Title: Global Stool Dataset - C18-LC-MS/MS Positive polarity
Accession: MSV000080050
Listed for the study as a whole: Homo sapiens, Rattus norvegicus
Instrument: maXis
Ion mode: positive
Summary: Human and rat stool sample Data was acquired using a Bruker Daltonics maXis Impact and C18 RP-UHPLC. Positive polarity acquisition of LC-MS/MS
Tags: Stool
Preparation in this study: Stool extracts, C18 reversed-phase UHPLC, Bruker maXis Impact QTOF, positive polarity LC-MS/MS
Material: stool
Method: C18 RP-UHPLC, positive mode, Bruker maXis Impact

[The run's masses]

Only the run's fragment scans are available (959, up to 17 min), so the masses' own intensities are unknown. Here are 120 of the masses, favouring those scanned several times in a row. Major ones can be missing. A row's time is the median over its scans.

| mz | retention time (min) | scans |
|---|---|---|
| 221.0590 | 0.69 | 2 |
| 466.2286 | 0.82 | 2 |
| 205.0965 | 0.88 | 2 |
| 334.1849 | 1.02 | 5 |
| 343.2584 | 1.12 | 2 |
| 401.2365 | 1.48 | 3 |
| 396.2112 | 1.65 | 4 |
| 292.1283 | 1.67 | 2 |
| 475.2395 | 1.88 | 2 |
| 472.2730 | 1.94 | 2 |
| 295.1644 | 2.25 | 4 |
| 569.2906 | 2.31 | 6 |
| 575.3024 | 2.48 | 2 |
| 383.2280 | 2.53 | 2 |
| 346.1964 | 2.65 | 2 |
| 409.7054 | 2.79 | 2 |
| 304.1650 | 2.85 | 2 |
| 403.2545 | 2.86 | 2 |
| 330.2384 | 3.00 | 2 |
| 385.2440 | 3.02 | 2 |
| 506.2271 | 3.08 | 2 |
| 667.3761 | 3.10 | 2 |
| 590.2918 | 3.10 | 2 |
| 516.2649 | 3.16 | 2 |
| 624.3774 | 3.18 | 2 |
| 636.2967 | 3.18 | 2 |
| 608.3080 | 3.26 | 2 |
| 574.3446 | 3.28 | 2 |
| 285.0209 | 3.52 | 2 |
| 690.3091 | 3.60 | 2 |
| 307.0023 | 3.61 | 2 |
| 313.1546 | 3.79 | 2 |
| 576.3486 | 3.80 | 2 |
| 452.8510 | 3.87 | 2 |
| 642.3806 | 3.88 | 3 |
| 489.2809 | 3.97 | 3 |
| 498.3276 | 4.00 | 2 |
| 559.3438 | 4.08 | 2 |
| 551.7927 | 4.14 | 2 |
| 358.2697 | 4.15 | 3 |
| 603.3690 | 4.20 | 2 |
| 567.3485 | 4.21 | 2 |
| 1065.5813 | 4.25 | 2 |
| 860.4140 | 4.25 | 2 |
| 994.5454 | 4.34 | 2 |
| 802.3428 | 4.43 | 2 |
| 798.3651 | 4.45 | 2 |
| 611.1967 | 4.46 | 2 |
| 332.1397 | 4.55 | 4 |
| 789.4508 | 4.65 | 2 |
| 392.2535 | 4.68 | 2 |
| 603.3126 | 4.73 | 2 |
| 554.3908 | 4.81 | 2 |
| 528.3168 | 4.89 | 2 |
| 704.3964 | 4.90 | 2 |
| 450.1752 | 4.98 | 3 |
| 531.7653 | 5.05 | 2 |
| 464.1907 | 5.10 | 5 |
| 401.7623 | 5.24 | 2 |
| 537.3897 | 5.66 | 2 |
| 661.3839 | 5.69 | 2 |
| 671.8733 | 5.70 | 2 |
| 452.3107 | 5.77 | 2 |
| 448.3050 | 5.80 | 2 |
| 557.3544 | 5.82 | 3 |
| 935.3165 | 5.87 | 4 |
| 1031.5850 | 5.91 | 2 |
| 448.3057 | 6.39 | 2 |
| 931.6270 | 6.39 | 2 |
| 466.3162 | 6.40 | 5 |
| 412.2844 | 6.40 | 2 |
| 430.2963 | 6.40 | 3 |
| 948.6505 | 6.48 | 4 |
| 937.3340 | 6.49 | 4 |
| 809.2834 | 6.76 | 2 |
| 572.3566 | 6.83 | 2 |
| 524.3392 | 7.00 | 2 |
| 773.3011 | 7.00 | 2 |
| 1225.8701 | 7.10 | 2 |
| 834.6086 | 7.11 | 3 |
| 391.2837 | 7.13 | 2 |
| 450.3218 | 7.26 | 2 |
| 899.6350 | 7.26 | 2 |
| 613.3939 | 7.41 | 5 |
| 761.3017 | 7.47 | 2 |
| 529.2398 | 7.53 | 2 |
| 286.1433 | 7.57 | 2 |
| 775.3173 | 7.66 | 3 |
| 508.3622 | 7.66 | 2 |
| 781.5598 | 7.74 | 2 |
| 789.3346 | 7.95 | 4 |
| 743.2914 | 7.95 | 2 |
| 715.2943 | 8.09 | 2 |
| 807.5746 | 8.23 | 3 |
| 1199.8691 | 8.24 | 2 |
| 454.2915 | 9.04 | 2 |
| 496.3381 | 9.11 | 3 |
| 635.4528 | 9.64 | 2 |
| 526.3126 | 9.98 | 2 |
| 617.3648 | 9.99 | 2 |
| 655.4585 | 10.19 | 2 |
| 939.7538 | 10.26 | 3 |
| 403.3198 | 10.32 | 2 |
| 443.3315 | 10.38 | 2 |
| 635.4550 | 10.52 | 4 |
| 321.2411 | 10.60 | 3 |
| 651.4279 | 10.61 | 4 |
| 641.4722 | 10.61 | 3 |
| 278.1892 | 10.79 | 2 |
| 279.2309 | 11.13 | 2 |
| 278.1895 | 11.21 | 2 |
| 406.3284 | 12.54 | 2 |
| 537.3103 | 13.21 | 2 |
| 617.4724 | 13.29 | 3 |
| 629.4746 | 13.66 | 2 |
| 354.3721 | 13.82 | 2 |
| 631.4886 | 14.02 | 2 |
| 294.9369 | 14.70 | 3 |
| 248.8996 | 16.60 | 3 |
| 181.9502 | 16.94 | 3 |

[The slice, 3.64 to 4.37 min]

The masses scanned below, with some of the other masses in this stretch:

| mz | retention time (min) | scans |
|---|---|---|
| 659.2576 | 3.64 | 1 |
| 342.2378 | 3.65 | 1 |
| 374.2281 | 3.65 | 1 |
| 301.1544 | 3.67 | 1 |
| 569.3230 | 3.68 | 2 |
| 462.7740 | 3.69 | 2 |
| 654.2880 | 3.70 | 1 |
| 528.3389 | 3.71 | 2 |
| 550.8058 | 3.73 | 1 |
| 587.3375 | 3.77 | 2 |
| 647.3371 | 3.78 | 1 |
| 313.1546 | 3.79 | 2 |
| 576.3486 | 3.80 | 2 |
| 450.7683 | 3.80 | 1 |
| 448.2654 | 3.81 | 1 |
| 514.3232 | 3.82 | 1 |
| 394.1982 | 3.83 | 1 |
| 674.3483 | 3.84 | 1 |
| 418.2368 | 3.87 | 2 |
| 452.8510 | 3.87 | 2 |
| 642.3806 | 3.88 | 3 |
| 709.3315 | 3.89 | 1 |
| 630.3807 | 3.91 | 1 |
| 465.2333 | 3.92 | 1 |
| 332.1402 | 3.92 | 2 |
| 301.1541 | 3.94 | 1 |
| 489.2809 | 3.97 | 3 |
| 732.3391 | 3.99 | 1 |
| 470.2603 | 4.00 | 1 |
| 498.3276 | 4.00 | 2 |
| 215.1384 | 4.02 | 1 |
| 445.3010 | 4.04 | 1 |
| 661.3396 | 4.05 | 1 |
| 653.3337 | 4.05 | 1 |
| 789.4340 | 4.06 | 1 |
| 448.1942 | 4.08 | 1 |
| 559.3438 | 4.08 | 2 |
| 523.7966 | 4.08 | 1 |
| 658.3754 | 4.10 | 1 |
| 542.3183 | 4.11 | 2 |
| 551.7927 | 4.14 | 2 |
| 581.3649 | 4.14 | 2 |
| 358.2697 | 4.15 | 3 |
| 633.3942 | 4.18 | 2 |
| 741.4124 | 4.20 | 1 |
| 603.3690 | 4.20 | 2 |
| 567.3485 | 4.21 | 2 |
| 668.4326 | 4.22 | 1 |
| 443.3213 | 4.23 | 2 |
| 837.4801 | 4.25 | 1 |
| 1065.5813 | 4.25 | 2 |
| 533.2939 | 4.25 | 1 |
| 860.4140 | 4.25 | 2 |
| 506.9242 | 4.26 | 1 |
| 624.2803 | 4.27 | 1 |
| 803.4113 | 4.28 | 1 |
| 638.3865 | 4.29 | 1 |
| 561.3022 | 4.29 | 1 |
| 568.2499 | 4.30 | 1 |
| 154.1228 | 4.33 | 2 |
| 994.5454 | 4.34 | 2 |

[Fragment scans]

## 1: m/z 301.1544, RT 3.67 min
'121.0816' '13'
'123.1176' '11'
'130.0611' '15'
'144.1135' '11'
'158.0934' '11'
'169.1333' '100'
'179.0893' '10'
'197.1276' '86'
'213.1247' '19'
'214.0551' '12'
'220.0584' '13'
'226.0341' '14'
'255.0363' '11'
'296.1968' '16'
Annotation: Best ion formula, uncertain: C17H21N2O3+. (p = 0.54)

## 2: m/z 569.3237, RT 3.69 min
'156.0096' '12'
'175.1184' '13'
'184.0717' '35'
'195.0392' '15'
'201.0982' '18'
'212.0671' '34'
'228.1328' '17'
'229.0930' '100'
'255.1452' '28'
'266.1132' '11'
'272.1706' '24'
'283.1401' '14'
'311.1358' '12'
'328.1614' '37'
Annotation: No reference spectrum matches. No confident formula.

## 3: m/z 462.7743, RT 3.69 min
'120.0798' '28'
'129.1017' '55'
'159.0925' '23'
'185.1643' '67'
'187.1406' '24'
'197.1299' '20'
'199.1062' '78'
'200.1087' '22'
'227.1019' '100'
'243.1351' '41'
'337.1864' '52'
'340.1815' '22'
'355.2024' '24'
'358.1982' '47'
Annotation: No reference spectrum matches. No confident formula. Low-mass fragments fit 120.0798 C8H10N+.

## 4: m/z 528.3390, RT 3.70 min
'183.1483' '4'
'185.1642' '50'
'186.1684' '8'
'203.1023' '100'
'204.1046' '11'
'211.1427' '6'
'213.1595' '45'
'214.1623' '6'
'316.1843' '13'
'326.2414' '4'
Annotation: Ion C25H46N5O7+, likely [M+H]+ of C25H45N5O7; structure open. (p = 0.98). Likely class: Polypeptides.
Ranked candidates for C25H45N5O7 [M+H]+:
  CC(C)CC(NC(=O)C(N)C(C)C)C(=O)NC(CC(C)C)C(=O)N1CCCC1C(=O)NC(CO)C(=O)O 11%
  not listed 89%

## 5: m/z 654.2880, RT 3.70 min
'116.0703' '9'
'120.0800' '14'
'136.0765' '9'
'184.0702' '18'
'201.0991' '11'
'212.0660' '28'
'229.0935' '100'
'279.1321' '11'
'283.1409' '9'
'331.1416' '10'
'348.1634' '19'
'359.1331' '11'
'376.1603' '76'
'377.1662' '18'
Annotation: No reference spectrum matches. No confident formula. Low-mass fragments fit 136.0765 C8H10NO+, 120.0800 C8H10N+, 116.0703 C5H10NO2+.

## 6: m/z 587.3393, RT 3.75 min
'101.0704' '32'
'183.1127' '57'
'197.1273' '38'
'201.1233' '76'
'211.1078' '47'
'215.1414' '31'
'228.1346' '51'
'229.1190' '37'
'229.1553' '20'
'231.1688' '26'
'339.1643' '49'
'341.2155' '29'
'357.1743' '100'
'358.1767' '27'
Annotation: Ion C26H47N6O9+, likely [M+H]+ of C26H46N6O9; structure open. (p = 0.94) Likely class: Carboxylic acids and derivatives.

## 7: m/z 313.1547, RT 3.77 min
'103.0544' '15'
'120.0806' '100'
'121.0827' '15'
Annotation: Tentatively Phe-Phe, NC(Cc1ccccc1)C(=O)NC(Cc1ccccc1)C(=O)O or a related isomer (C18H20N2O3, [M+H]+). (p = 0.52) Likely class: Carboxylic acids and derivatives. A better scan would help confirm this.

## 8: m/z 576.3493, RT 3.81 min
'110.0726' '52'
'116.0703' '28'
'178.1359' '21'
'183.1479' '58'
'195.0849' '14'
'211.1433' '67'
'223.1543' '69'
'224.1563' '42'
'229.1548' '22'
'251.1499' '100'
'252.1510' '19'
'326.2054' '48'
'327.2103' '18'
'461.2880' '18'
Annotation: Ion C28H46N7O6+, likely [M+H]+ of C28H45N7O6; structure open. (p = 0.96) Likely class: Polypeptides.

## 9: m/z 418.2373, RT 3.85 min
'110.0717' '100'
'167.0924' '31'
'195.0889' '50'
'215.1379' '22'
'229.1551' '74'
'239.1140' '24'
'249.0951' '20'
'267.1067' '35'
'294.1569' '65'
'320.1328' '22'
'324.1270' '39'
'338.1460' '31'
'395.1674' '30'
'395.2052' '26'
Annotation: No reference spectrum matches. No confident formula.

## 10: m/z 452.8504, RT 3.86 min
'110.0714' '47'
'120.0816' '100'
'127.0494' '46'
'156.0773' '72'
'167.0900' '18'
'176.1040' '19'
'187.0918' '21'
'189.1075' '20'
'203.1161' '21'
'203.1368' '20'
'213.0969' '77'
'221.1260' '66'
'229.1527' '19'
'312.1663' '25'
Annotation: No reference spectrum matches. No confident formula. Low-mass fragments fit 127.0494 C5H7N2O2+, 120.0816 C8H10N+.

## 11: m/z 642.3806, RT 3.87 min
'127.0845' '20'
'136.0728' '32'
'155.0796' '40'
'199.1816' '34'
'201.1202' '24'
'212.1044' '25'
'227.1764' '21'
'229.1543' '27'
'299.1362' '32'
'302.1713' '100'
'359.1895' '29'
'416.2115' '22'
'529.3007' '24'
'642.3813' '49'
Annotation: Ion C29H52N7O9+, likely [M+H]+ of C29H51N7O9; structure open. A better scan would help confirm this. (p = 0.79)

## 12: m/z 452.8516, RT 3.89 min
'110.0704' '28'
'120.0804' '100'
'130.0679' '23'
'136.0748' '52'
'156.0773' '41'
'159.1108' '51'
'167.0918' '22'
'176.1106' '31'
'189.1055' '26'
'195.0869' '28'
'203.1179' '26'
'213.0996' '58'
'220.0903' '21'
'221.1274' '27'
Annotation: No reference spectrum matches. No confident formula. Low-mass fragments fit 120.0804 C8H10N+, 110.0704 C5H8N3+.

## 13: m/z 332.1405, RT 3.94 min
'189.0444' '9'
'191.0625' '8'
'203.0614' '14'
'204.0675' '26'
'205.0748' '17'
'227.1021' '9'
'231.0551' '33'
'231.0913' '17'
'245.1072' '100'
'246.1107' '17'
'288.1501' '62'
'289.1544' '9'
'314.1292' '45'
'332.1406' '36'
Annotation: Ion C17H19FN3O3+, likely [M+H]+ of C17H18FN3O3; structure open. (p = 0.98) Likely class: Quinolines and derivatives.

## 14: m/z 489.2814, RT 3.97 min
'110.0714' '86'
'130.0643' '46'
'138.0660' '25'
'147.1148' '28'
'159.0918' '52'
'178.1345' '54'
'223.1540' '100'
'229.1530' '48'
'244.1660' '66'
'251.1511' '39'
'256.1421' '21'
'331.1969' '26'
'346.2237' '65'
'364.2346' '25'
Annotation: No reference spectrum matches. No confident formula. Low-mass fragments fit 130.0643 C9H8N+.

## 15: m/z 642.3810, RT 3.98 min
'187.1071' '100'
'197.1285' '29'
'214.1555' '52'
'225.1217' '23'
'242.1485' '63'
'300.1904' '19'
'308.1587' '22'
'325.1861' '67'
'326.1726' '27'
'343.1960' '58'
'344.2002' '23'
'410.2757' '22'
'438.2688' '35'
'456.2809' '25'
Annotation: Ion C29H52N7O9+, likely [M+H]+ of C29H51N7O9; structure open. (p = 0.93)

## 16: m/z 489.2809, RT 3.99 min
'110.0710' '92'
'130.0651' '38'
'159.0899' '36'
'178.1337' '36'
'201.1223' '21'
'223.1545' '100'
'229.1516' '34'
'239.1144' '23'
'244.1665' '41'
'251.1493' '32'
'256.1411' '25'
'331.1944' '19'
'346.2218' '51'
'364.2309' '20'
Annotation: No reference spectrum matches. No confident formula. Low-mass fragments fit 130.0651 C9H8N+.

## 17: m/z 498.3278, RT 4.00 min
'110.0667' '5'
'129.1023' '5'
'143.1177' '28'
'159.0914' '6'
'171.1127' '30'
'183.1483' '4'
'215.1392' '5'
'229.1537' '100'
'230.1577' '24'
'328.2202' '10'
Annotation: Ion C24H44N5O6+, likely [M+H]+ of C24H43N5O6; structure open. (p = 0.88)

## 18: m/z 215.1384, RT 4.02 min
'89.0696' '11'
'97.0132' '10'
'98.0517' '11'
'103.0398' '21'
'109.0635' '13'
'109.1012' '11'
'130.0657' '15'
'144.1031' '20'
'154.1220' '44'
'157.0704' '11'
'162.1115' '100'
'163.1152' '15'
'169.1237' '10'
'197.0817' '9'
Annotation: Best ion formula, uncertain: C10H19N2O3+. (p = 0.66)

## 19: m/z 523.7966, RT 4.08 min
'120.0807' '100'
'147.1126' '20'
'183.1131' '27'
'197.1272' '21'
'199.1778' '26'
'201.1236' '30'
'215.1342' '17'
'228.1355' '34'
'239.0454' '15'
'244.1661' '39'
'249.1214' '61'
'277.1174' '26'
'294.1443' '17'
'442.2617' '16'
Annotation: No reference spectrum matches. No confident formula. Low-mass fragments fit 120.0807 C8H10N+.

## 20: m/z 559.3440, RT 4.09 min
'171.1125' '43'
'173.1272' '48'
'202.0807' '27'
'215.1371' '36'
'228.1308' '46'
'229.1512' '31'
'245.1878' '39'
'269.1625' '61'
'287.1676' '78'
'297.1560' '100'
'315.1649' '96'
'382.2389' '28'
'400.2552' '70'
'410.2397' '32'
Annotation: Ion C25H47N6O8+, likely [M+H]+ of C25H46N6O8; structure open. (p = 0.92) Likely class: Carboxylic acids and derivatives.

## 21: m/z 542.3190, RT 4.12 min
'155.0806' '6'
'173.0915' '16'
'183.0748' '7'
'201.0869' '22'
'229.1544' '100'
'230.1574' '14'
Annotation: The ion is C25H44N5O8+. (p = 0.99) Likely class: Polypeptides.

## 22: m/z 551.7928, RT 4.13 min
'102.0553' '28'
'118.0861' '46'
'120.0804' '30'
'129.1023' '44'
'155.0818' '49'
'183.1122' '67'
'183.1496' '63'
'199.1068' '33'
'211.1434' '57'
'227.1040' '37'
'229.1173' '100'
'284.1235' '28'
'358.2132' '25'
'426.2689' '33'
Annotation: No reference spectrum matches. No confident formula. Low-mass fragments fit 120.0804 C8H10N+, 118.0861 C5H12NO2+, 102.0553 C4H8NO2+.

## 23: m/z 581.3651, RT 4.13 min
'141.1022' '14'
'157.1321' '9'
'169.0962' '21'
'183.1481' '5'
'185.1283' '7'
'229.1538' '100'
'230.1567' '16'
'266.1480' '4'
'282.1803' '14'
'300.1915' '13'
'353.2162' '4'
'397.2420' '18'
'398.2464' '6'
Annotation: Ion C28H49N6O7+, likely [M+H]+ of C28H48N6O7; structure open. (p = 0.94) Likely class: Polypeptides.

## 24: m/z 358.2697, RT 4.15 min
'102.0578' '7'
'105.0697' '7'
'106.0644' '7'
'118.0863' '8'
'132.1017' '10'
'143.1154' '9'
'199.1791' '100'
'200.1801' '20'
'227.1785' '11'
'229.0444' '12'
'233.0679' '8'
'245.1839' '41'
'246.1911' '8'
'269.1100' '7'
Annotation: The ion is C18H36N3O4+. (p = 0.95)

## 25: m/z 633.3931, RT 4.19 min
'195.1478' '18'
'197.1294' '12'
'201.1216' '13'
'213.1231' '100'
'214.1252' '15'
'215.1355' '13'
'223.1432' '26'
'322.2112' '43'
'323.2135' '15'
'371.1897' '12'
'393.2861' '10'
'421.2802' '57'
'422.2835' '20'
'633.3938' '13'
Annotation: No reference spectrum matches. No confident formula.

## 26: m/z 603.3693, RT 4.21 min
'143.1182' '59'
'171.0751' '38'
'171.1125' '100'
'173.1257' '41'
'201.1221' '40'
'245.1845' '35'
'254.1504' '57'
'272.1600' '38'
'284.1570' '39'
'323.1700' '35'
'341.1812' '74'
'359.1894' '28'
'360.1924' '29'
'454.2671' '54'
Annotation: Ion C27H51N6O9+, likely [M+H]+ of C27H50N6O9; structure open. (p = 0.90)

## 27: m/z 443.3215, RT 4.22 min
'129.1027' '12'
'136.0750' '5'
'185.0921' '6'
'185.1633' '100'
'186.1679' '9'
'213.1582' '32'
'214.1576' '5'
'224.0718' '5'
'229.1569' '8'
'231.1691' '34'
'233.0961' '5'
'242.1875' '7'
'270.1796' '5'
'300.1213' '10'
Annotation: Best ion formula, uncertain: C22H43N4O5+. (p = 0.52).
Ranked candidates for C22H42N4O5 [M+H]+:
  CC(C)CC(NC(=O)C(NC(=O)C(CC(C)C)NC(=O)C(N)C(C)C)C(C)C)C(=O)O 20%
  not listed 80%

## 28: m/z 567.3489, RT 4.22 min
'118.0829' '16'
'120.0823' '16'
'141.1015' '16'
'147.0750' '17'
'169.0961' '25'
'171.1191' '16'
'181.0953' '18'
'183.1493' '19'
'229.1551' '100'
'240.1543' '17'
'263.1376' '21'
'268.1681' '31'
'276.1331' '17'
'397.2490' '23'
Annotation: Ion C27H47N6O7+, likely [M+H]+ of C27H46N6O7; structure open. (p = 0.92) Likely class: Polypeptides. A better scan would help confirm this.

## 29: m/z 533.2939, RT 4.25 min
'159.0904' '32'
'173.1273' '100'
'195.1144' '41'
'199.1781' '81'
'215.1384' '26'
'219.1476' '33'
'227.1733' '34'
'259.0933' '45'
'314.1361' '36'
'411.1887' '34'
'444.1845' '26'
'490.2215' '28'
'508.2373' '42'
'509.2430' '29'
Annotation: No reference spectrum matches. No confident formula.

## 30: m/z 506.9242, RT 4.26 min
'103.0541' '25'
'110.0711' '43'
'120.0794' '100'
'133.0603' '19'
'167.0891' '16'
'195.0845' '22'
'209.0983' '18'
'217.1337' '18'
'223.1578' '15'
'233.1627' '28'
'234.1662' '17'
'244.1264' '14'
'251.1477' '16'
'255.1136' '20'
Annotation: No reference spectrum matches. No confident formula. Low-mass fragments fit 103.0541 C8H7+.

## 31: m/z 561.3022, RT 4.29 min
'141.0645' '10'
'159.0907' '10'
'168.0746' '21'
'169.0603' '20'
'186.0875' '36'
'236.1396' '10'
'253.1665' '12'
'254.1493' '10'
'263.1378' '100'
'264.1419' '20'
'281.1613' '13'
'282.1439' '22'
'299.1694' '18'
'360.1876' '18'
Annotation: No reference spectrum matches. No confident formula. Low-mass fragments fit 159.0907 C10H11N2+.

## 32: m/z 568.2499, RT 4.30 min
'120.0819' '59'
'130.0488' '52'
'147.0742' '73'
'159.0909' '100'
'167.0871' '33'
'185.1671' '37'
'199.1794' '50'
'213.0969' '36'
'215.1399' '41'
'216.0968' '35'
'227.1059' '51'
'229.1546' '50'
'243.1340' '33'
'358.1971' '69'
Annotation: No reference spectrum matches. No confident formula. Low-mass fragments fit 159.0909 C10H11N2+.

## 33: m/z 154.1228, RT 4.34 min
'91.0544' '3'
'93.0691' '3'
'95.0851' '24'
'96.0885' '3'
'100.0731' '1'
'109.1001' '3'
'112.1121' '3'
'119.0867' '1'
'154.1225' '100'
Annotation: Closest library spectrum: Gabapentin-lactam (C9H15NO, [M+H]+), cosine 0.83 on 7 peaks; too weak to name it. Tentative formulas, best first: C9H16NO+ 0.89. If right, neutral C9H15NO, [M+H]+. Losses from the precursor: C2H2O to 112.1121. Low-mass fragments fit 112.1121 C7H14N+, 95.0851 C7H11+, 93.0691 C7H9+.

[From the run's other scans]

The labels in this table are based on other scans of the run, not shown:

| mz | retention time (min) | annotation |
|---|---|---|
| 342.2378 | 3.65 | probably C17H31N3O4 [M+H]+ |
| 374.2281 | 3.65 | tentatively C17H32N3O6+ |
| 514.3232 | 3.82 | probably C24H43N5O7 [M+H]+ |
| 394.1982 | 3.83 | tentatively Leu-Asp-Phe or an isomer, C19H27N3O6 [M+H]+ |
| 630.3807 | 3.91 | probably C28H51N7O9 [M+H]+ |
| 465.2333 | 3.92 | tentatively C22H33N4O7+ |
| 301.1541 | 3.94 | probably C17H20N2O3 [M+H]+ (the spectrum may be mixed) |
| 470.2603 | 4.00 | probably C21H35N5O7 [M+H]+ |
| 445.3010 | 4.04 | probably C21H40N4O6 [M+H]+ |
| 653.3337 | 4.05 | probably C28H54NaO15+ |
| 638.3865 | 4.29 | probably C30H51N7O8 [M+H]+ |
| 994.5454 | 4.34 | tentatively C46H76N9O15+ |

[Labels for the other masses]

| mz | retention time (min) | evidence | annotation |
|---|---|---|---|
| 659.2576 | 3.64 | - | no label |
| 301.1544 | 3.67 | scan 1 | tentatively C17H21N2O3+ |
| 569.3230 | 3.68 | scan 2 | no label |
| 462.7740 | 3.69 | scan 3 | no label |
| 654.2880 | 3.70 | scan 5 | no label |
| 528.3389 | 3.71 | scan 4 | probably C25H45N5O7 [M+H]+ |
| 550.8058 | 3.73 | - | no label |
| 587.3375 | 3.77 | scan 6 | probably C26H46N6O9 [M+H]+ |
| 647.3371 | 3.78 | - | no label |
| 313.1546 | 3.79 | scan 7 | tentatively Phe-Phe or an isomer, C18H20N2O3 [M+H]+ |
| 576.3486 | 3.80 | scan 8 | probably C28H45N7O6 [M+H]+ |
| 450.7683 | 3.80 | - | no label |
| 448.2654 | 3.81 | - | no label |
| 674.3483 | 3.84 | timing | probably [M+2Na-H]+ of the molecule that gives 630.3807 (C28H51N7O9) |
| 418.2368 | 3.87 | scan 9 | no label |
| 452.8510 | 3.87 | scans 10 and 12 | no label |
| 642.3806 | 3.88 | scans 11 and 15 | probably C29H51N7O9 [M+H]+ |
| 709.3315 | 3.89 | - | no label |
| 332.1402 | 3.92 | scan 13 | probably C17H18FN3O3 [M+H]+ |
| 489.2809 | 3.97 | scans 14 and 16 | no label |
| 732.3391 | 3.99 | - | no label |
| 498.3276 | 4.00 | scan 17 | probably C24H43N5O6 [M+H]+ |
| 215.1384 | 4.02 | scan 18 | tentatively C10H19N2O3+ |
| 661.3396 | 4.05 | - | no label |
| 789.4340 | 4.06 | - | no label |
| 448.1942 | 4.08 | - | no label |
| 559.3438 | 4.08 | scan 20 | probably C25H46N6O8 [M+H]+ |
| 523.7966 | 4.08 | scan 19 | no label |
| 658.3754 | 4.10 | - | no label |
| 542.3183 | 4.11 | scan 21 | C25H44N5O8+ |
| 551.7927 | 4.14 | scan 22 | no label |
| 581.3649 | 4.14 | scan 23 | probably C28H48N6O7 [M+H]+ |
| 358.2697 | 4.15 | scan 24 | C18H36N3O4+ |
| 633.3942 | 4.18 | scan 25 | no label |
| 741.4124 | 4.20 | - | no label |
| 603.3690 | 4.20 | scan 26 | probably C27H50N6O9 [M+H]+ |
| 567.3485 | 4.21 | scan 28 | probably C27H46N6O7 [M+H]+ |
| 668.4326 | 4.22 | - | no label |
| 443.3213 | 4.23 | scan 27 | tentatively C22H43N4O5+ |
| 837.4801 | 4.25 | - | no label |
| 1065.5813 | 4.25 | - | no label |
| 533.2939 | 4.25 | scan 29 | no label |
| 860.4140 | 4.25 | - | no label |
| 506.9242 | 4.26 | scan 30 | no label |
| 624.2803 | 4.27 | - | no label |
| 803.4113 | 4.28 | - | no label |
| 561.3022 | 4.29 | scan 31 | no label |
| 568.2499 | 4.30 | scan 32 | no label |
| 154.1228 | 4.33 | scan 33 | no label |

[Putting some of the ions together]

- At 3.91 min, 2 masses probably come from one molecule, C28H51N7O9: 630.3807 [M+H]+ and 674.3483 [M+2Na-H]+.